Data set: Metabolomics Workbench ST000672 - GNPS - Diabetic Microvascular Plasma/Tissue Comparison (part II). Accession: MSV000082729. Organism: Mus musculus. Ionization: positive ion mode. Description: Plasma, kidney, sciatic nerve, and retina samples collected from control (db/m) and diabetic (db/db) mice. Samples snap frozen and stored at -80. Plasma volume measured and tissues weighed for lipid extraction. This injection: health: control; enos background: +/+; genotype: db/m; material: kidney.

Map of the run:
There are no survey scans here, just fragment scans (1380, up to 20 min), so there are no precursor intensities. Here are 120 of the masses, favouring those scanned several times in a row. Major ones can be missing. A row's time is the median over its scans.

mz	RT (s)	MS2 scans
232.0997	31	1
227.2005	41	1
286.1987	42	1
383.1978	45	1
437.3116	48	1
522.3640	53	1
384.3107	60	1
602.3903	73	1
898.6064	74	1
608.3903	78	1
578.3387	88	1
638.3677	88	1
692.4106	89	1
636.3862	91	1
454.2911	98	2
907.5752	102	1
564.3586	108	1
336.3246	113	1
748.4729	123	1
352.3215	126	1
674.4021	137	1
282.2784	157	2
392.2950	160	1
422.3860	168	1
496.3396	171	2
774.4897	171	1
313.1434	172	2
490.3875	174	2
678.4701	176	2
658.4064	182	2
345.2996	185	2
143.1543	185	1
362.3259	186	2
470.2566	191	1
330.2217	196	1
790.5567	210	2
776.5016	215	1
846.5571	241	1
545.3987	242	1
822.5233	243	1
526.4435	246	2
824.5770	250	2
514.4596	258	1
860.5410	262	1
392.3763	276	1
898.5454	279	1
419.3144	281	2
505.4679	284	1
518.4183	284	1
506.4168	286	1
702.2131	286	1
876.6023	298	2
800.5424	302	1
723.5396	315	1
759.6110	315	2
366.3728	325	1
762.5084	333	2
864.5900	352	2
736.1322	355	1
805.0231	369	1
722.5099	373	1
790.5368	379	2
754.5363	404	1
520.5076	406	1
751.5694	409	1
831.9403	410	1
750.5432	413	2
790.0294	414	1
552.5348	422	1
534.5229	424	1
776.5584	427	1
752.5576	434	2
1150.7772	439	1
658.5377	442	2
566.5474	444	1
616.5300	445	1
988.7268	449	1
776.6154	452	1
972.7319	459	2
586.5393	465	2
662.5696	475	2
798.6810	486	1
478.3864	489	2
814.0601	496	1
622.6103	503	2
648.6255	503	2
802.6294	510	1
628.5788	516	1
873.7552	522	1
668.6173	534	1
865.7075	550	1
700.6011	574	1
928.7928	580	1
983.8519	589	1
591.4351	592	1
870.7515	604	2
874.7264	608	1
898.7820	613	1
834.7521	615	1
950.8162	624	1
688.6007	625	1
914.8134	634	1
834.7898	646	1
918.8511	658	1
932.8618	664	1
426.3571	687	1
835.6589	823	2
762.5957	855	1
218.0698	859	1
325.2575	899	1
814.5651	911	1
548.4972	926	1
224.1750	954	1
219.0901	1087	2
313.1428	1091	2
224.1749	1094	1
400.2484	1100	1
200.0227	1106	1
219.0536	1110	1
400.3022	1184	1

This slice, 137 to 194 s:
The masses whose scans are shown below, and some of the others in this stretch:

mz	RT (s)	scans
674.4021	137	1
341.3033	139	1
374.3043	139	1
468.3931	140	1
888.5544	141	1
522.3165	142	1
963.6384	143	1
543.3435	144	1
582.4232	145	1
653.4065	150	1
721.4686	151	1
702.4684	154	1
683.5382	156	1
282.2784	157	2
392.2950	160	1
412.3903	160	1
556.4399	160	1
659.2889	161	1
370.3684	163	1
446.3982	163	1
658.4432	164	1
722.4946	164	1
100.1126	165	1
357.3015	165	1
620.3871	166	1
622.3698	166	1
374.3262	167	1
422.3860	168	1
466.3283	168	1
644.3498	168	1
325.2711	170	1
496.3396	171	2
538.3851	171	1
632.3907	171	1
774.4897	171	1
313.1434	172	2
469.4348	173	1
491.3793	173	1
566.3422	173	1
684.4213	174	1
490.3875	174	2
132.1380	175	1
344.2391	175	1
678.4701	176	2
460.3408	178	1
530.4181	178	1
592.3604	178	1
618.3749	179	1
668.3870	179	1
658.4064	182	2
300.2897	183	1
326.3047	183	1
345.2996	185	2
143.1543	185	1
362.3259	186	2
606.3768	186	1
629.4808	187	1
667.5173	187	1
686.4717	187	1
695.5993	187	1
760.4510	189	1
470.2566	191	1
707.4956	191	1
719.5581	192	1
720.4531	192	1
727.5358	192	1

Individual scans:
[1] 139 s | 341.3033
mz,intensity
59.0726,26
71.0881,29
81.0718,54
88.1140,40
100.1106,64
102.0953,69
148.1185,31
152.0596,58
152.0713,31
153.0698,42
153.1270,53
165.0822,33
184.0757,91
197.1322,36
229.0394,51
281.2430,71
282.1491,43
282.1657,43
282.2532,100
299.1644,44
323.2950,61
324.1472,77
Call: Mass differences fit H2O to 323.2950.

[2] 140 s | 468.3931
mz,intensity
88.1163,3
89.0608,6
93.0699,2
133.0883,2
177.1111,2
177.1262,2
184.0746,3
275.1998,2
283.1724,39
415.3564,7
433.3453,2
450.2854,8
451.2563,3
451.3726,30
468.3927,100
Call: By mass alone: 93.0699 C7H9+, 89.0608 C4H9O2+.

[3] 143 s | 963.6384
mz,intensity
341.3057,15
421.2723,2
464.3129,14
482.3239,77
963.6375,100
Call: Composition C46H97N2O14P2+; not identified further.
Fragment ions: 341.3057 = C21H41O3+; 464.3129 = C23H47NO6P+; 482.3239 = C23H49NO7P+; 963.6375 = precursor

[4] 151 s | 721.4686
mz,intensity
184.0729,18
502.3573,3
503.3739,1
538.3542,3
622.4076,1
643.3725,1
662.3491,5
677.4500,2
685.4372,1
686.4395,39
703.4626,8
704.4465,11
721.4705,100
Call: Mass differences fit NH3 to 704.4465, H2O to 703.4626.

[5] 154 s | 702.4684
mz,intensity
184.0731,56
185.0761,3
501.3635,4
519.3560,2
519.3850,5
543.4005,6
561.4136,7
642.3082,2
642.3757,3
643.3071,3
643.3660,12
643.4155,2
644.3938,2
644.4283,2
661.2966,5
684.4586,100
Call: Mass differences fit H2O to 684.4586. Ranked ion formulas (unconfirmed): C39H64N3O8+ 0.19; C36H68N3O8S+ 0.19.

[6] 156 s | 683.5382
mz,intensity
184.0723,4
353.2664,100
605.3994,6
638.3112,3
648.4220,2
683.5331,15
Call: Composition C38H76NaO8+; not identified further.
Fragment ions: 353.2664 = C19H38NaO4+

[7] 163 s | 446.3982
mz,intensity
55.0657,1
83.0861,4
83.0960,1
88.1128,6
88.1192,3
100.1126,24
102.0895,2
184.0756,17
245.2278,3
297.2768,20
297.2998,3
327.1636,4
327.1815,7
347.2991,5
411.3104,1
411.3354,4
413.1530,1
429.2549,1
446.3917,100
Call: By mass alone: 100.1126 C6H14N+, 88.1128 C5H14N+, 83.0861 C6H11+.

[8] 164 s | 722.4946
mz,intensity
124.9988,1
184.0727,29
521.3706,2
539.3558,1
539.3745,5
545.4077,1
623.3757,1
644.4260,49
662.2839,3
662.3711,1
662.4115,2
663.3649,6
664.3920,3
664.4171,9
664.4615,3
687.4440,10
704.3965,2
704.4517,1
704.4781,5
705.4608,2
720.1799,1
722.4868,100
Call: Ranked ion formulas (unconfirmed): C37H73NO10P+ 0.36.

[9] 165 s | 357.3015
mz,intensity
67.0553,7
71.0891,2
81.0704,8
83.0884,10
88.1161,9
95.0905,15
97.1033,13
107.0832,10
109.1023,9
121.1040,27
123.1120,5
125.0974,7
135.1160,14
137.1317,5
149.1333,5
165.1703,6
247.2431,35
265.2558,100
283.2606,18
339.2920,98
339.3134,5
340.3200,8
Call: MG 18:1, C21H40O4, [M+H]+ (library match). Double-bond position and branching are not determined.
Fragment ions: 81.0704 = C6H9+; 109.1023 = C8H13+; 137.1317 = C10H17+; 149.1333 = C11H17+; 247.2431 = C18H31+; 339.2920 = C21H39O3+

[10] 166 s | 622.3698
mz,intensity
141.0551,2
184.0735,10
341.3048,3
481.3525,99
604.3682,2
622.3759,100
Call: Composition C30H57NO10P+; not identified further. Likely class: Glycerophospholipids.
Fragment ions: 481.3525 = C28H49O6+; 622.3759 = precursor

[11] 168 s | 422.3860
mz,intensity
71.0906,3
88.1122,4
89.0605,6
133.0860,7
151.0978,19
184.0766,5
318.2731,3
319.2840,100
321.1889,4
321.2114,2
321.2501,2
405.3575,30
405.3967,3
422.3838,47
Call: Ion C23H52NO5+, likely [M+NH4]+ of C23H48O5; structure open.
Fragment ions: 319.2840 = C18H39O4+; 405.3575 = C23H49O5+; 422.3838 = precursor

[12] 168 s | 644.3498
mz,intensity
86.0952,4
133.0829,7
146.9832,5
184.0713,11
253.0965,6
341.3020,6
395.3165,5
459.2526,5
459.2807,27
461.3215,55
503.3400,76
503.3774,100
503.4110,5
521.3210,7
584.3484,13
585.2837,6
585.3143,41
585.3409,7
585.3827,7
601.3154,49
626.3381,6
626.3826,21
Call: Composition C30H56NNaO10P+; not identified further. This ion alone may not settle the call.
Fragment ions: 253.0965 = C11H19NaO3P+; 395.3165 = C24H43O4+; 459.2526 = C23H40O7P+; 521.3210 = C24H51NaO8P+; 585.2837 = C27H47NaO10P+; 585.3143 = C28H51NaO9P+; 601.3154 = C28H51NaO10P+

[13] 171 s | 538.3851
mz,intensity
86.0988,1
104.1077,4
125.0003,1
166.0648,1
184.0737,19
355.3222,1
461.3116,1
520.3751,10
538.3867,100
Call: Level 3: LPC 19:0 | C27H56NO7P | [M+H]+.
Fragment ions: 104.1077 = C5H14NO+; 125.0003 = C2H6O4P+; 355.3222 = C22H43O3+; 520.3751 = C27H55NO6P+; 538.3867 = precursor

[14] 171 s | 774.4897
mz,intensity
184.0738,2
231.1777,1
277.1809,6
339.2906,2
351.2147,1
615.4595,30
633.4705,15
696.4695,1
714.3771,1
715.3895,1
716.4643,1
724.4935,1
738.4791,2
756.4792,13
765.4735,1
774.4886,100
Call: Mass differences fit H2O to 756.4792, C2H8NO4P to 633.4705.

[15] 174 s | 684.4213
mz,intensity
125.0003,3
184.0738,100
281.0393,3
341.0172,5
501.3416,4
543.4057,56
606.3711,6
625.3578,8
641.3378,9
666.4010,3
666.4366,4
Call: Ion formula probably C36H63NO9P+.
Fragment ions: 543.4057 = C34H55O5+

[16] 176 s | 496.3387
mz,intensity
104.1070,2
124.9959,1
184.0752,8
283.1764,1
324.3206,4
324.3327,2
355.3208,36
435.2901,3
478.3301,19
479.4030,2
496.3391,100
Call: Composition C24H51NO7P+; not identified further.
Fragment ions: 104.1070 = C5H14NO+; 355.3208 = C22H43O3+; 435.2901 = C22H44O6P+; 478.3301 = C24H49NO6P+; 496.3391 = precursor

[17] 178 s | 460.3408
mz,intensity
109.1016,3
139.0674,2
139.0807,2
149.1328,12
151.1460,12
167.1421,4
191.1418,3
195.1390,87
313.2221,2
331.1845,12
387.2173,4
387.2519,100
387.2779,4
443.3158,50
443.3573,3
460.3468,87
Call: Mass differences fit NH3 to 443.3158. By mass alone: 149.1328 C11H17+.

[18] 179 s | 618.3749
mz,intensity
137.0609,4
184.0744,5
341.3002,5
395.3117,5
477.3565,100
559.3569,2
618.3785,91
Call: Ion formula probably C31H57NO9P+. This scan alone may not settle the call.
Fragment ions: 137.0609 = C8H9O2+; 477.3565 = C29H49O5+; 618.3785 = precursor

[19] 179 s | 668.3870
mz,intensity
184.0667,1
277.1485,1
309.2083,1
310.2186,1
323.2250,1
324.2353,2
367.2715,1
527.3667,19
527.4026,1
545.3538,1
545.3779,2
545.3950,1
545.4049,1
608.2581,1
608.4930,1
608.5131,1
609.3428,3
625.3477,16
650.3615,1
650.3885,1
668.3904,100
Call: Ion formula probably C33H60NNaO9P+. This ion alone may not settle the call.
Fragment ions: 310.2186 = C21H28NO+; 609.3428 = C30H53NNaO8P+•; 625.3477 = C31H55NaO9P+; 668.3904 = precursor

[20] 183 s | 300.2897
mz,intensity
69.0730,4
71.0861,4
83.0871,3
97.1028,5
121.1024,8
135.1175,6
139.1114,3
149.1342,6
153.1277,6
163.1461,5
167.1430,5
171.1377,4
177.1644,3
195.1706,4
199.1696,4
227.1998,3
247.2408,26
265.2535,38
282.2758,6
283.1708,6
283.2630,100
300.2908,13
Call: Composition C18H38NO2+; not identified further.
Fragment ions: 135.1175 = C10H15+; 153.1277 = C10H17O+; 265.2535 = C18H33O+; 283.2630 = C18H35O2+; 300.2908 = precursor

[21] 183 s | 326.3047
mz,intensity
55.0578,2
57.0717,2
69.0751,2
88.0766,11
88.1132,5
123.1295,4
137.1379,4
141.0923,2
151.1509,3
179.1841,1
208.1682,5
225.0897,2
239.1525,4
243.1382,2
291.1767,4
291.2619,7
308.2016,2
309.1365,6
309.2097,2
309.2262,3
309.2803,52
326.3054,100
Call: Composition C20H40NO2+; not identified further.
Possible structures (probability): 20-aminoicos-9-enoic acid, NCCCCCCCCCCC=CCCCCCCCC(=O)O as [M+H]+ 0.20; 3-pentadecylidenepentane-2,4-dione, CCCCCCCCCCCCCCC=C(C(C)=O)C(C)=O as [M+NH4]+ 0.05; other 0.75
Fragment ions: 88.0766 = C4H10NO+; 88.1132 = C5H14N+; 309.2803 = C20H37O2+; 326.3054 = precursor

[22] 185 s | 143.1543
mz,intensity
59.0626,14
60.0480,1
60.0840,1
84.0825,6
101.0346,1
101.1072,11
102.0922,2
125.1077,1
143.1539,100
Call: Ion formula probably C8H19N2+. The call may need more than this one scan.

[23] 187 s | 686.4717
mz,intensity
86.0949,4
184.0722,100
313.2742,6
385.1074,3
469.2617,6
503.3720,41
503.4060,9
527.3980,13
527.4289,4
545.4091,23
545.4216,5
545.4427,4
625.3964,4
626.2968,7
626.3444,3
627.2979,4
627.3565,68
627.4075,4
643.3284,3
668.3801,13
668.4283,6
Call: Ion formula probably C35H70NNaO8P+. Likely class: Glycerophospholipids.
Fragment ions: 313.2742 = C19H37O3+; 503.4060 = C30H56NaO4+

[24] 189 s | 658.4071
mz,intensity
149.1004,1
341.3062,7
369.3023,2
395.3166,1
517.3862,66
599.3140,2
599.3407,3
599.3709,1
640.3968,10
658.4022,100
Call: Mass differences fit H2O to 640.3968. Ranked ion formulas (unconfirmed): C41H56NO6+ 0.62. Under C41H56NO6+: assigned product ions: 640.3968 C41H54NO5+, 599.3407 C38H47O6+, 517.3862 C39H49+, 341.3062 C21H41O3+.

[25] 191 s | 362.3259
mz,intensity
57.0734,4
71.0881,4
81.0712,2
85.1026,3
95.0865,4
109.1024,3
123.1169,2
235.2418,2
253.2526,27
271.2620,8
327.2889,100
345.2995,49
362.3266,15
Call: Composition C20H44NO4+; not identified further.
Fragment ions: 95.0865 = C7H11+; 253.2526 = C17H33O+; 271.2620 = C17H35O2+; 327.2889 = C20H39O3+; 345.2995 = C20H41O4+; 362.3266 = precursor

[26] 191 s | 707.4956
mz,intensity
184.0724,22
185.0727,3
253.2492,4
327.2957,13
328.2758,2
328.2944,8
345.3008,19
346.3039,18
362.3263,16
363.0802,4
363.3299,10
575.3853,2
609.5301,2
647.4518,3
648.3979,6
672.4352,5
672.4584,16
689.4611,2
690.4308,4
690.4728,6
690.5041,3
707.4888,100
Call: Mass differences fit NH3 to 690.4728, H2O + NH3 to 672.4584.

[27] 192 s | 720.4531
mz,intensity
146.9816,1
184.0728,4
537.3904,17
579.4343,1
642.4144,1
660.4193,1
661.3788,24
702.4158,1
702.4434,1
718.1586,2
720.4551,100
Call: Ion formula probably C38H68NNaO8P+.

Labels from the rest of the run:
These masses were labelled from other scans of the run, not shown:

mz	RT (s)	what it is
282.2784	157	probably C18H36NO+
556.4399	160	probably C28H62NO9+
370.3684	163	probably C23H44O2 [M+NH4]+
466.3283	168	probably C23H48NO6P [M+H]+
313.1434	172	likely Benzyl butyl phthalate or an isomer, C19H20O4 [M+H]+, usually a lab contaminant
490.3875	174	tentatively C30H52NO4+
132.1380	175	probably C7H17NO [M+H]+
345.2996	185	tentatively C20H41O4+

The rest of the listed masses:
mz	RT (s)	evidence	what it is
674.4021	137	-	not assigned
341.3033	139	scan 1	not assigned
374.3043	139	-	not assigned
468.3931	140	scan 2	not assigned
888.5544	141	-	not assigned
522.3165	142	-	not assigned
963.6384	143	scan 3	C46H97N2O14P2+
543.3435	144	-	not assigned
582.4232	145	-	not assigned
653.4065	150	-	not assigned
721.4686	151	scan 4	not assigned
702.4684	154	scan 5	not assigned
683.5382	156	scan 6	C38H76NaO8+
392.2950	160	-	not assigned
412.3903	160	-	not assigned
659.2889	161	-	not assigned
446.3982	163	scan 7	not assigned
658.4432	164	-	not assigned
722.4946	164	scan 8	not assigned
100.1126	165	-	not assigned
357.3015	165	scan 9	putatively MG 18:1, C21H40O4 [M+H]+
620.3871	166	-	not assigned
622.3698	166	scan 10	C30H57NO10P+
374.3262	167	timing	probably [M+NH4]+ of the molecule that gives 357.3015 (putatively MG 18:1)
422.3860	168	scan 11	probably C23H48O5 [M+NH4]+
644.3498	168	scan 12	probably C30H56NNaO10P+
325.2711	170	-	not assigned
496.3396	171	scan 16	C24H51NO7P+
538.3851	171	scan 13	LPC 19:0, C27H56NO7P [M+H]+
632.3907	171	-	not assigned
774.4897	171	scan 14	not assigned
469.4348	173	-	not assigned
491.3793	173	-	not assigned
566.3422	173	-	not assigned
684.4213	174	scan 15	tentatively C36H63NO9P+
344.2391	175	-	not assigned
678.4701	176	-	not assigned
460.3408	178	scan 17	not assigned
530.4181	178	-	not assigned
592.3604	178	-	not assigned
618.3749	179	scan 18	tentatively C31H57NO9P+
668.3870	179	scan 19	tentatively C33H60NNaO9P+
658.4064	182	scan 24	not assigned
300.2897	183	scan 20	C18H38NO2+
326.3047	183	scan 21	C20H40NO2+
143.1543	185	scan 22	tentatively C8H19N2+
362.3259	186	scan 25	C20H44NO4+
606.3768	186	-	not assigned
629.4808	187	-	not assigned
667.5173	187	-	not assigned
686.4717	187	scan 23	tentatively C35H70NNaO8P+
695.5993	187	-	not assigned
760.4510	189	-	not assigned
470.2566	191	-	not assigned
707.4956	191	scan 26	not assigned
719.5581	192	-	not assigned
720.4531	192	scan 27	tentatively C38H68NNaO8P+
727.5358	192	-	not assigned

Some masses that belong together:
- At 165 s, 2 masses probably come from one molecule, putatively MG 18:1 (C21H40O4): 357.3015 [M+H]+ and 374.3262 [M+NH4]+.